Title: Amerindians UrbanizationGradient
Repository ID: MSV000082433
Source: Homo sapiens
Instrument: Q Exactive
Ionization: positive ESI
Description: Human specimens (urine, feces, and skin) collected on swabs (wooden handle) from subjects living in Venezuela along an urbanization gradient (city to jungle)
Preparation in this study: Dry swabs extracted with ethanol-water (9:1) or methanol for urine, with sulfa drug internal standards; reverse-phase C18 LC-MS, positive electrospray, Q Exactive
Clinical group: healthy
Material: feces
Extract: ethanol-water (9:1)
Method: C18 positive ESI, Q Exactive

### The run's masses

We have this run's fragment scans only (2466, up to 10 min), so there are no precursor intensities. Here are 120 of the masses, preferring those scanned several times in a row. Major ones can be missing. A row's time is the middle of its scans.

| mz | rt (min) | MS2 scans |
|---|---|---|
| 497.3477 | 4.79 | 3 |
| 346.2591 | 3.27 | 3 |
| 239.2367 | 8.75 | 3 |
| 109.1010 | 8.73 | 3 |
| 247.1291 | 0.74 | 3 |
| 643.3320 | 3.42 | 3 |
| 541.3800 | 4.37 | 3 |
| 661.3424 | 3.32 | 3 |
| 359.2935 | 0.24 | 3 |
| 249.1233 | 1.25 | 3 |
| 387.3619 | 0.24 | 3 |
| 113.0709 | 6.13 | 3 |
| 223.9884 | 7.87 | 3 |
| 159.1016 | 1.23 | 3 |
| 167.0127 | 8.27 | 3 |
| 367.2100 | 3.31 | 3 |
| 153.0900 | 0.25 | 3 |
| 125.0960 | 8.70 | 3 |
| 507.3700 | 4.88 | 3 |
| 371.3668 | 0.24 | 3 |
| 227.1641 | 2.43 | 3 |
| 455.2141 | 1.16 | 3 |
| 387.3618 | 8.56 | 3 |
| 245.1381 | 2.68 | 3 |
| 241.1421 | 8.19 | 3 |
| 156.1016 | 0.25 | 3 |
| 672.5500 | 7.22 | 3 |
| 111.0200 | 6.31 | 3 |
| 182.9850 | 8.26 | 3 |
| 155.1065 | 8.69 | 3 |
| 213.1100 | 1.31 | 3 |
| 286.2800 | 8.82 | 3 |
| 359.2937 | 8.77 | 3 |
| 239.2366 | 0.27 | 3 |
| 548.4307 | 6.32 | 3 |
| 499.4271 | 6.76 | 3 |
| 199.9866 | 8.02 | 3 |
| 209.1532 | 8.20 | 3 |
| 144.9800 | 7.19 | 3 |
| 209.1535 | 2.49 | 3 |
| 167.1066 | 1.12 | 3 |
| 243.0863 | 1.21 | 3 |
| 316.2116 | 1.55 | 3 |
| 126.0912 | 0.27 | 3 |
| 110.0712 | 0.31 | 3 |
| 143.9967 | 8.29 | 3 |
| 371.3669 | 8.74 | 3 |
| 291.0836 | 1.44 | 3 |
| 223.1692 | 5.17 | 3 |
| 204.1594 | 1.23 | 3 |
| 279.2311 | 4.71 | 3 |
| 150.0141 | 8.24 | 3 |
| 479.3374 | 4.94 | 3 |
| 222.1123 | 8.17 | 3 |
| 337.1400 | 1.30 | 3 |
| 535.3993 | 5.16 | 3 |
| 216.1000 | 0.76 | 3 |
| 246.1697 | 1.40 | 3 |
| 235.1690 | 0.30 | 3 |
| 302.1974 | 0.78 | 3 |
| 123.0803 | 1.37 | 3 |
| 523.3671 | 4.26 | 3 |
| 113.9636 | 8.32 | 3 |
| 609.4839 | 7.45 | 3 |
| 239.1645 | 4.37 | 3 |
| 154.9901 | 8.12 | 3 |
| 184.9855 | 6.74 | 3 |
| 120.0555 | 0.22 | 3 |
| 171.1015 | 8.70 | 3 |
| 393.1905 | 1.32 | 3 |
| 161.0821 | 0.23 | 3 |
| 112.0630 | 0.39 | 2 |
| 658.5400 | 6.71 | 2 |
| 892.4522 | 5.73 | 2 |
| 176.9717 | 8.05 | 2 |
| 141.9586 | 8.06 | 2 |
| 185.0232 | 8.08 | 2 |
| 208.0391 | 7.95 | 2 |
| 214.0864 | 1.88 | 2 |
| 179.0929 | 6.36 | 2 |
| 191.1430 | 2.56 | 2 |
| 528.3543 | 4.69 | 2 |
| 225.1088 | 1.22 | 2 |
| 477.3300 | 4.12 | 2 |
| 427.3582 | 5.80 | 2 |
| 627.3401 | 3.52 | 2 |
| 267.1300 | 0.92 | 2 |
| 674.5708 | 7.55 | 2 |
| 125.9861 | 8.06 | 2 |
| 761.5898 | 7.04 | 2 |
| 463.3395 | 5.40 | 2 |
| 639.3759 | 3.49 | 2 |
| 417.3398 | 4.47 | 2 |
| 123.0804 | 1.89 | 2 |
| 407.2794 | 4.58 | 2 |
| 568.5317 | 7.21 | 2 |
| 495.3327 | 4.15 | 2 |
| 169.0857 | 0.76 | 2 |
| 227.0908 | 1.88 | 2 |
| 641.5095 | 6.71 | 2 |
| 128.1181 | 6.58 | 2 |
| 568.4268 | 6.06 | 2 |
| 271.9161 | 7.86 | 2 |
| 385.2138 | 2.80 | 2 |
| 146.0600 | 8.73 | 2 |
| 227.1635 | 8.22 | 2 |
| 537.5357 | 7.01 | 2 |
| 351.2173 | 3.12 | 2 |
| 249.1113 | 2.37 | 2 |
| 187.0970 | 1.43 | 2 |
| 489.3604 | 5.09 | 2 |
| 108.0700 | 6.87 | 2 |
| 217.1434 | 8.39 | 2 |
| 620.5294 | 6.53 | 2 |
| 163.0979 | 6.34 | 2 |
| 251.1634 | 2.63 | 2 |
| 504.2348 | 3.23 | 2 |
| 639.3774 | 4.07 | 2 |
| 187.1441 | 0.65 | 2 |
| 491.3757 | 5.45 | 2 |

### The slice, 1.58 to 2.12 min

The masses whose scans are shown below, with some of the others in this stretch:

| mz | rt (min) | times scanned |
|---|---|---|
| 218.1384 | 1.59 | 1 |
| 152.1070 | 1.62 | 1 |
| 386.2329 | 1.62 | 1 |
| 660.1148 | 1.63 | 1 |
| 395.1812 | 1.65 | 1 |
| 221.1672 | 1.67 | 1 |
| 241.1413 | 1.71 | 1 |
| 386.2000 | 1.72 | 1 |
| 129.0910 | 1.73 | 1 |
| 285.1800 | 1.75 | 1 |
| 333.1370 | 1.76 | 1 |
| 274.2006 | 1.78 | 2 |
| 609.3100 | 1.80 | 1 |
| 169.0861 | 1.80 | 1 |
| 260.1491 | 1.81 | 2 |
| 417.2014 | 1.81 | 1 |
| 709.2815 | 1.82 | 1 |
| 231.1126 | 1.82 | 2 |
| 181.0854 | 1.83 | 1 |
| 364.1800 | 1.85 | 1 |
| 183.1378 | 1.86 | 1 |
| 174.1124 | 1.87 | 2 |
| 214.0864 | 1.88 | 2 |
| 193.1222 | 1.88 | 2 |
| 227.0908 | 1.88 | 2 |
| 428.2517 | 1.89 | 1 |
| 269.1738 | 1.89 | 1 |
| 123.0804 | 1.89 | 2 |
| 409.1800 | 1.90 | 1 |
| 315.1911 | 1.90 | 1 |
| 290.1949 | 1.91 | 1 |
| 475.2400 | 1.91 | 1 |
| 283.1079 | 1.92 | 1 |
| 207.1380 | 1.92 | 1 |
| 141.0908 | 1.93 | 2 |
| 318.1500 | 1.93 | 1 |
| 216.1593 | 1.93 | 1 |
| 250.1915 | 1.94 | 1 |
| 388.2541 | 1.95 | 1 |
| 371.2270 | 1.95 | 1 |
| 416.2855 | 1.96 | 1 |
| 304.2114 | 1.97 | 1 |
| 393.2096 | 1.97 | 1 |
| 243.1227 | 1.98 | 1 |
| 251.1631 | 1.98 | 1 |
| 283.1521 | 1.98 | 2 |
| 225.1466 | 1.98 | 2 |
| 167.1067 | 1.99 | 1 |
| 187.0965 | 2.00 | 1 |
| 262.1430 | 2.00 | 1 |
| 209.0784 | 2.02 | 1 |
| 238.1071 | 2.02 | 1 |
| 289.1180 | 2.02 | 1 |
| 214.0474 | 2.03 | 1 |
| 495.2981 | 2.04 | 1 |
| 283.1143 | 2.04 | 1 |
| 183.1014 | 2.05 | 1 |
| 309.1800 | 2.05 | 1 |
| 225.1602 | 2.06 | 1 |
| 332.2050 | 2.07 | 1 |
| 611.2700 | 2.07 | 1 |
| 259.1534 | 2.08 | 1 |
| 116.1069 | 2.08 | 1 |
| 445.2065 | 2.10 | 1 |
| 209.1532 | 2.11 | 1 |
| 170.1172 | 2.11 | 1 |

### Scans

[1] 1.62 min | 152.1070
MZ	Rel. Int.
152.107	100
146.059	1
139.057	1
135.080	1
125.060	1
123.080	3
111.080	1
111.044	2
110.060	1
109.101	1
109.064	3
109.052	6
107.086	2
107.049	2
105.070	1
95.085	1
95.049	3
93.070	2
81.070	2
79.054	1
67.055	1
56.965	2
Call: Neutral losses: NH3 to 135.080, C3H6 to 110.060, CH3NO to 107.086, C2H7N to 107.049. Fragment formulas: 123.080 C8H11O+, 109.064 C7H9O+, 107.086 C8H11+, 107.049 C7H7O+, 95.049 C6H7O+, 93.070 C7H9+. Ion C9H14NO+, likely [M+H]+ of C9H13NO; structure open. Confidence 0.90.

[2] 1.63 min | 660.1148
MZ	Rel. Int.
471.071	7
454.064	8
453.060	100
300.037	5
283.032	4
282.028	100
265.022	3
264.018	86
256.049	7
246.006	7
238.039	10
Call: Formula candidates: C25H30N3O14S2+, score 0.08.

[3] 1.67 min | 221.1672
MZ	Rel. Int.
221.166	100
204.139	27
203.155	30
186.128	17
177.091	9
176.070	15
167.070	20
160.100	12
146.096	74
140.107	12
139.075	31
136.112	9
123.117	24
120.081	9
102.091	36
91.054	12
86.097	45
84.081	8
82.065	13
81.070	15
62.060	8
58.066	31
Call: Low-mass fragments fit 86.097 C5H12N+, 62.060 C2H8NO+, 58.066 C3H8N+.

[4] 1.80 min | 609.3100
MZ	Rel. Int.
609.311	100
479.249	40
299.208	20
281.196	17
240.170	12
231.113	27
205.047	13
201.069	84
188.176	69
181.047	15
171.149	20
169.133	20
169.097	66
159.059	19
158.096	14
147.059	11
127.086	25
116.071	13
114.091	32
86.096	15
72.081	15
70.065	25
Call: Low-mass fragments fit 158.096 C11H12N+, 116.071 C5H10NO2+, 86.096 C5H12N+, 72.081 C4H10N+, 70.065 C4H8N+.

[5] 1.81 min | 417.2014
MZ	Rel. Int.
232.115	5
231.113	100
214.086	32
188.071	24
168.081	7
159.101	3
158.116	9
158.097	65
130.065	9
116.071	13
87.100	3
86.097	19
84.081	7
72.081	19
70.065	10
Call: Low-mass fragments fit 158.097 C11H12N+, 116.071 C5H10NO2+, 86.097 C5H12N+, 72.081 C4H10N+, 70.065 C4H8N+. Formula candidates: C22H29N2O6+, score 0.35.

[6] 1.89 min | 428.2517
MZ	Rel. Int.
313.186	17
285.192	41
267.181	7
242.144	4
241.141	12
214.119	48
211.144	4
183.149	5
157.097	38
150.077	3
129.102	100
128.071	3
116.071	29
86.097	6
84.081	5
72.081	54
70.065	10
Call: Fragments: 214.119 C9H16N3O3+, 129.102 C6H13N2O+, 72.081 C4H10N+. [M+H]+ of C19H33N5O6; a weak lead is CC(C)C(NC(=O)CN)C(=O)NCC(=O)NC(C(=O)N1CCCC1C(=O)O)C(C)C or something close to it. Confidence 0.59. Likely class: Polypeptides.

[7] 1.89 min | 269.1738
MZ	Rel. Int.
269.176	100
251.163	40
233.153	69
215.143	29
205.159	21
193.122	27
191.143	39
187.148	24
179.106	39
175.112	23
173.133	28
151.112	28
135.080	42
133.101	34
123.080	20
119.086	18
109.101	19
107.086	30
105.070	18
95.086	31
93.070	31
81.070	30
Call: Neutral losses: H2O to 251.163, 2 H2O to 233.153, 3 H2O to 215.143, CH2O2 + H2O to 205.159. Low-mass fragments fit 109.101 C8H13+, 107.086 C8H11+, 95.086 C7H11+, 93.070 C7H9+, 81.070 C6H9+.

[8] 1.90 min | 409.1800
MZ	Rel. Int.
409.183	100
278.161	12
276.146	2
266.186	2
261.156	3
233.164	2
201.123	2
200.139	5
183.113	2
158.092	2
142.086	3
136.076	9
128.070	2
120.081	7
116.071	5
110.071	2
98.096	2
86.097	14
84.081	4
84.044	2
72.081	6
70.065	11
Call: Low-mass fragments fit 120.081 C8H10N+, 116.071 C5H10NO2+, 86.097 C5H12N+, 72.081 C4H10N+, 70.065 C4H8N+.

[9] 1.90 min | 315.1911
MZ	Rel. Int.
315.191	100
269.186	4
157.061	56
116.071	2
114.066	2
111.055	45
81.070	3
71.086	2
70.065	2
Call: Best ion formula, uncertain: C15H27N2O5+. This spectrum alone may not be enough to confirm it. Confidence 0.62.

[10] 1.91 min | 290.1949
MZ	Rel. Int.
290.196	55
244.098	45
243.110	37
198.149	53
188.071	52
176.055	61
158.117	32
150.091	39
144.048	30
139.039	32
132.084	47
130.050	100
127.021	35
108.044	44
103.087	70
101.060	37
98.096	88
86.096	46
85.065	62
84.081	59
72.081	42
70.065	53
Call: Best ion formula, uncertain: C14H28NO5+. This scan alone may not settle the call. Confidence 0.74.

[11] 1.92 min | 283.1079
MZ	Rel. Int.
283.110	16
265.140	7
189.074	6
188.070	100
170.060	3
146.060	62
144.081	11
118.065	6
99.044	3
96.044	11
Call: The ion is C16H15N2O3+. This scan alone may not settle the call. Confidence 0.91.
Ranked candidates for C16H15N2O3 [M]+: O=C(O)C(Cc1c[nH]c2ccccc12)[n+]1cccc(O)c1 (in silico) 0.18 | other 0.82

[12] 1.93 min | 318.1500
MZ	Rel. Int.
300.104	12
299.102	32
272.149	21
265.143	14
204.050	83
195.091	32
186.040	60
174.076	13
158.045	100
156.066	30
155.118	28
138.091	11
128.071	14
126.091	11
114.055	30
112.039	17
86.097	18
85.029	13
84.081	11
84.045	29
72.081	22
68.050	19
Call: Low-mass fragments fit 114.055 C5H8NO2+, 86.097 C5H12N+, 84.045 C4H6NO+, 72.081 C4H10N+, 68.050 C4H6N+.

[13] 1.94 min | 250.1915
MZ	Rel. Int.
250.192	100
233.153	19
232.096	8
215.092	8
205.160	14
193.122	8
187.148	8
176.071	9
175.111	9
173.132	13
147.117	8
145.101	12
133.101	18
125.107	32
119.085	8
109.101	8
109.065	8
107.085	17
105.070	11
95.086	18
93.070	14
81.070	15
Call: Low-mass fragments fit 125.107 C7H13N2+, 107.085 C8H11+, 95.086 C7H11+, 93.070 C7H9+, 81.070 C6H9+. Formula candidates: C14H24N3O+, score 0.37.

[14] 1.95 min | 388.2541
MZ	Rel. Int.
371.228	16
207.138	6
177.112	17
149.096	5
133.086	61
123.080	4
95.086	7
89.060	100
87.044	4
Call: Neutral losses: NH3 to 371.228. Assigned ions: 371.228 C16H35O9+, 177.112 C8H17O4+, 89.060 C4H9O2+. [M+NH4]+ of C16H34O9, probably Octaethylene glycol, OCCOCCOCCOCCOCCOCCOCCOCCO. Confidence 0.73. Likely class: Organooxygen compounds.
Ranked candidates for C16H34O9 [M+NH4]+: Octaethylene glycol, OCCOCCOCCOCCOCCOCCOCCOCCO 0.73 | other 0.27

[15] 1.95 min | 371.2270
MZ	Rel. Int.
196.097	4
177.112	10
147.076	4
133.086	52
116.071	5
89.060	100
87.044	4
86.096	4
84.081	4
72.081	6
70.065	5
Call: Elutes with scan 14, and together they fit one molecule, C16H34O9, as [M+NH4]+ there and [M+H]+ here. Assigned ions: 177.112 C8H17O4+, 89.060 C4H9O2+. [M+H]+ of C16H34O9, probably Octaethylene glycol, OCCOCCOCCOCCOCCOCCOCCOCCO. Confidence 0.90. Likely class: Organooxygen compounds.
Ranked candidates for C16H34O9 [M+H]+: Octaethylene glycol, OCCOCCOCCOCCOCCOCCOCCOCCO 0.90 | other 0.10

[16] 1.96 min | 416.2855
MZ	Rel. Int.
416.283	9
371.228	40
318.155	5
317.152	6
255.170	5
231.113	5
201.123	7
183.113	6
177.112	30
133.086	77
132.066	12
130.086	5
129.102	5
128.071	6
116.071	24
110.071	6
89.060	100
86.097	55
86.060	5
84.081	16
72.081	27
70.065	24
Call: Neutral losses: C2H7N to 371.228. Best ion formula, uncertain: C18H42NO9+. This scan alone may not settle the call. Confidence 0.75.

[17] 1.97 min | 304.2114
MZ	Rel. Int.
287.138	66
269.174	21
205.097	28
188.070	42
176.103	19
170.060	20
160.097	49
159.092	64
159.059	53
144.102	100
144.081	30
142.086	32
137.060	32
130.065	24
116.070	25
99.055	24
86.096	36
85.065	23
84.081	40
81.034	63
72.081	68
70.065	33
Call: Neutral losses: H2O + NH3 to 269.174. A weak lead: CAR 8:0;O, C15H29NO5, [M+H]+. This scan alone may not settle the call. Confidence 0.67.

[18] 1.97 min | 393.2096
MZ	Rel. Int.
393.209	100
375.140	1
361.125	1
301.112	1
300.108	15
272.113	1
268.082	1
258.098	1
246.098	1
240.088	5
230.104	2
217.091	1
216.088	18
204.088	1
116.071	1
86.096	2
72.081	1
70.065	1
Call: Elutes with scan 14, and the two masses fit one molecule, C16H34O9, as [M+NH4]+ there and [M+Na]+ here. The ion is then C16H34NaO9+.

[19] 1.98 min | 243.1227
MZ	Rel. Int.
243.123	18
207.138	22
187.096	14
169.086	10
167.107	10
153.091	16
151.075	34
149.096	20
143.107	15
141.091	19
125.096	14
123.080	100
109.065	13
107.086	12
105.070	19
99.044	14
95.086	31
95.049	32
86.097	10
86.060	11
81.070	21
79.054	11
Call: Neutral losses: C6H10O5 to 81.070. Fragments: 151.075 C9H11O2+, 123.080 C8H11O+, 95.086 C7H11+, 95.049 C6H7O+. Ion C12H19O5+, likely [M+H]+ of C12H18O5; structure open. Confidence 0.85.

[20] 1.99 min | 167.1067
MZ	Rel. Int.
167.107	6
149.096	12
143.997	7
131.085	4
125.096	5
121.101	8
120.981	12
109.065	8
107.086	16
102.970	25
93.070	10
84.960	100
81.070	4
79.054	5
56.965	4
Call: Neutral losses: H2O to 149.096, C2H4O2 to 107.086. Ion C10H15O2+, likely [M+H]+ of C10H14O2; structure open. Some main peaks are unassigned, so the spectrum may be mixed.

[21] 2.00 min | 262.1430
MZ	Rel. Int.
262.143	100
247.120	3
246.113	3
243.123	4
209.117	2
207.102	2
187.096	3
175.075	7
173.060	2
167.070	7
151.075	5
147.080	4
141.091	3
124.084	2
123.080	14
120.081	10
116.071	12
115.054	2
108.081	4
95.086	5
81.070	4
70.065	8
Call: Fragments: 123.080 C8H11O+, 120.081 C8H10N+, 116.071 C5H10NO2+. Ion C15H20NO3+, likely [M+H]+ of C15H19NO3; structure open. Confidence 0.76.

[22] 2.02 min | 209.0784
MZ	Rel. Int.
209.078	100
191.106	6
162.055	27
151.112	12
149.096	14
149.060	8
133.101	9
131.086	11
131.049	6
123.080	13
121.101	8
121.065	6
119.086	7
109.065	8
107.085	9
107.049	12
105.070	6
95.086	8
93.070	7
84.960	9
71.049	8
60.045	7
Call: Ion C9H14NaO4+, likely [M+Na]+ of C9H14O4; structure open. Another ion of the same compound would help confirm this. Confidence 0.83.

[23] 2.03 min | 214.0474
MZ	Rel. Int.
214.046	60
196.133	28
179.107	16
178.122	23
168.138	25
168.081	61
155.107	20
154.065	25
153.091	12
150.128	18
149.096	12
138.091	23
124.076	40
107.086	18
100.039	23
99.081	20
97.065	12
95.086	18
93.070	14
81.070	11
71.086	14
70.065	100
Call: The ion is C10H9NNaO3+. Another ion of the same compound would help confirm this. Some main peaks are unassigned, so the spectrum may be mixed.

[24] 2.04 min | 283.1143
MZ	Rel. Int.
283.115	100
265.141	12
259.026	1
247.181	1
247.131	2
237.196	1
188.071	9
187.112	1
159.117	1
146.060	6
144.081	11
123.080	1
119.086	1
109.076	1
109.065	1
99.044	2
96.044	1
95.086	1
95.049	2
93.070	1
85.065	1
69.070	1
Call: Low-mass fragments fit 159.117 C12H15+, 119.086 C9H11+, 95.086 C7H11+, 93.070 C7H9+, 69.070 C5H9+.

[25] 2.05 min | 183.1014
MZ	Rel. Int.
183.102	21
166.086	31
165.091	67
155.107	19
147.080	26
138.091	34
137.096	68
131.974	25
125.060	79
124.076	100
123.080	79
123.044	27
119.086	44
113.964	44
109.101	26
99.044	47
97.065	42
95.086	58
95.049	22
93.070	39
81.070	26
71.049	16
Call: Neutral losses: H2O to 165.091, CH2O2 to 137.096, C2H4O2 to 123.080, CH2O2 + H2O to 119.086. Fragments: 165.091 C10H13O2+, 137.096 C9H13O+, 125.060 C7H9O2+, 123.080 C8H11O+. The ion is C10H15O3+. Confidence 1.00.

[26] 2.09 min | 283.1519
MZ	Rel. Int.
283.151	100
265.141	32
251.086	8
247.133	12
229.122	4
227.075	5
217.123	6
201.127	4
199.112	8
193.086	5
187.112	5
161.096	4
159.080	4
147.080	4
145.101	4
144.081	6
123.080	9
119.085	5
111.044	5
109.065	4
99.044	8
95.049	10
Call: Neutral losses: H2O to 265.141, 2 H2O to 247.133. Low-mass fragments fit 145.101 C11H13+, 144.081 C10H10N+, 119.085 C9H11+.

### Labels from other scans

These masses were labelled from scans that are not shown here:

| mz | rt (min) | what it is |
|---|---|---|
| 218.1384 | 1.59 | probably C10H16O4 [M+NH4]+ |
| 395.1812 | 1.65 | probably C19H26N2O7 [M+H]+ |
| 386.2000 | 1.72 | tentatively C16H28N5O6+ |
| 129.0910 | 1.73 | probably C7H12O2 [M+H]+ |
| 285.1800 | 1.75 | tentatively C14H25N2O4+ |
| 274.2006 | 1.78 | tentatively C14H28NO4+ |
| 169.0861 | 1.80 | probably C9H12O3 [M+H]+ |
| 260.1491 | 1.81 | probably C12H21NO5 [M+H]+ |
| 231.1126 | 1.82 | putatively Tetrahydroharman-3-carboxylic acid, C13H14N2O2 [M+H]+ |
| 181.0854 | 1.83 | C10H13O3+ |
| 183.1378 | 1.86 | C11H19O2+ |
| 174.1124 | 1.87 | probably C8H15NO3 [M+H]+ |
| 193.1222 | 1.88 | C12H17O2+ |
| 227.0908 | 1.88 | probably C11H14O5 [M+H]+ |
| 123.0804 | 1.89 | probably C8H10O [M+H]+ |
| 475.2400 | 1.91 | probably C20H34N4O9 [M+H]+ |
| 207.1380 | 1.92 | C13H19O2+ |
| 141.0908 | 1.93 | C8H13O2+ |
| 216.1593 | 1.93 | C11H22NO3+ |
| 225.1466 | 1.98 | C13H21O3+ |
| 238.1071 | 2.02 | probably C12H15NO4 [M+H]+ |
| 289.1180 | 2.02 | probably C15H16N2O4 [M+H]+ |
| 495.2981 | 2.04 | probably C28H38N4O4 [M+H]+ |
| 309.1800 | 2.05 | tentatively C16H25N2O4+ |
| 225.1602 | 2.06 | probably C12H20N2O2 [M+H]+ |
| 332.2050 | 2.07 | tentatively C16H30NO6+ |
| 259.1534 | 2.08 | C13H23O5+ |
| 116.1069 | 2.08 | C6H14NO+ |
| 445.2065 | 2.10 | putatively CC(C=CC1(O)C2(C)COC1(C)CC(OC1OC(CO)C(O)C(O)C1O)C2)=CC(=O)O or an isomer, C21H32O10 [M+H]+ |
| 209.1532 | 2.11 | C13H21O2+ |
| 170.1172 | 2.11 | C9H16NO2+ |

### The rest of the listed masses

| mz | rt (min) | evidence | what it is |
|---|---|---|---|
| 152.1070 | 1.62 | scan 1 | probably C9H13NO [M+H]+ |
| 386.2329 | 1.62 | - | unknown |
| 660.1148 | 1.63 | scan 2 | unknown |
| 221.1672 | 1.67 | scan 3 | unknown |
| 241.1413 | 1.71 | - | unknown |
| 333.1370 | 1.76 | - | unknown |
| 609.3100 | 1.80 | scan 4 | unknown |
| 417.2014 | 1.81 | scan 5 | unknown |
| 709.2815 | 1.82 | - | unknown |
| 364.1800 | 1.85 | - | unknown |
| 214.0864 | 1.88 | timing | probably [M+H-NH3]+ of the molecule that gives 231.1126 (putatively Tetrahydroharman-3-carboxylic acid) |
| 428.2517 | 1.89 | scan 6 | tentatively CC(C)C(NC(=O)CN)C(=O)NCC(=O)NC(C(=O)N1CCCC1C(=O)O)C(C)C or an isomer, C19H33N5O6 [M+H]+ |
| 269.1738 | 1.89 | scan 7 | unknown |
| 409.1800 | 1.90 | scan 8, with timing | probably [M+K]+ of the molecule that gives 371.2270 (likely Octaethylene glycol), usually a lab contaminant |
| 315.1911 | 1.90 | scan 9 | tentatively C15H27N2O5+ |
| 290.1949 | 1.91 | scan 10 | tentatively C14H28NO5+ |
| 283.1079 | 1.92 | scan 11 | probably C16H15N2O3+ |
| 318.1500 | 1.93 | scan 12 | unknown |
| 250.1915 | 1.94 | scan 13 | unknown |
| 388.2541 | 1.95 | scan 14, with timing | probably [M+NH4]+ of the molecule that gives 371.2270 (likely Octaethylene glycol), usually a lab contaminant |
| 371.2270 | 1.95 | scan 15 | likely Octaethylene glycol, C16H34O9 [M+H]+, usually a lab contaminant |
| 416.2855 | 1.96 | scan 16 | tentatively C18H42NO9+ |
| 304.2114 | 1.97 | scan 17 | tentatively CAR 8:0;O, C15H29NO5 [M+H]+ |
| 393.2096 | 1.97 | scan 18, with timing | probably [M+Na]+ of the molecule that gives 371.2270 (likely Octaethylene glycol), usually a lab contaminant |
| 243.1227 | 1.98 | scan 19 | probably C12H18O5 [M+H]+ |
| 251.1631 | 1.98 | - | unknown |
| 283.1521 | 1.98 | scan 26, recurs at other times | unknown (perhaps background, or a peak's tail) |
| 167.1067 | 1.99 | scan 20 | probably C10H14O2 [M+H]+ (the spectrum may be mixed) |
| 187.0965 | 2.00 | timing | probably [M+H]+ of the molecule that gives 209.0784 (C9H14O4) |
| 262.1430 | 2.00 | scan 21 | probably C15H19NO3 [M+H]+ |
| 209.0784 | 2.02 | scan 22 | probably C9H14O4 [M+Na]+ |
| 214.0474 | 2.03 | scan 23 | probably C10H9NNaO3+ (the spectrum may be mixed) |
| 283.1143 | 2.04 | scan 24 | unknown |
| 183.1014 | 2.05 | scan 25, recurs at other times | C10H15O3+ (perhaps background, or a peak's tail) |
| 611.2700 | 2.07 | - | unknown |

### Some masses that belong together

- At 1.82 min, 2 masses probably come from one molecule, putatively Tetrahydroharman-3-carboxylic acid (C13H14N2O2): 231.1126 [M+H]+ and 214.0864 [M+H-NH3]+.
- At 1.95 min, 4 masses probably come from one molecule, likely Octaethylene glycol (C16H34O9), usually a lab contaminant: 371.2270 [M+H]+, 393.2096 [M+Na]+, 388.2541 [M+NH4]+ and 409.1800 [M+K]+.
- At 2.02 min, 2 masses probably come from one molecule, C9H14O4: 209.0784 [M+Na]+ and 187.0965 [M+H]+.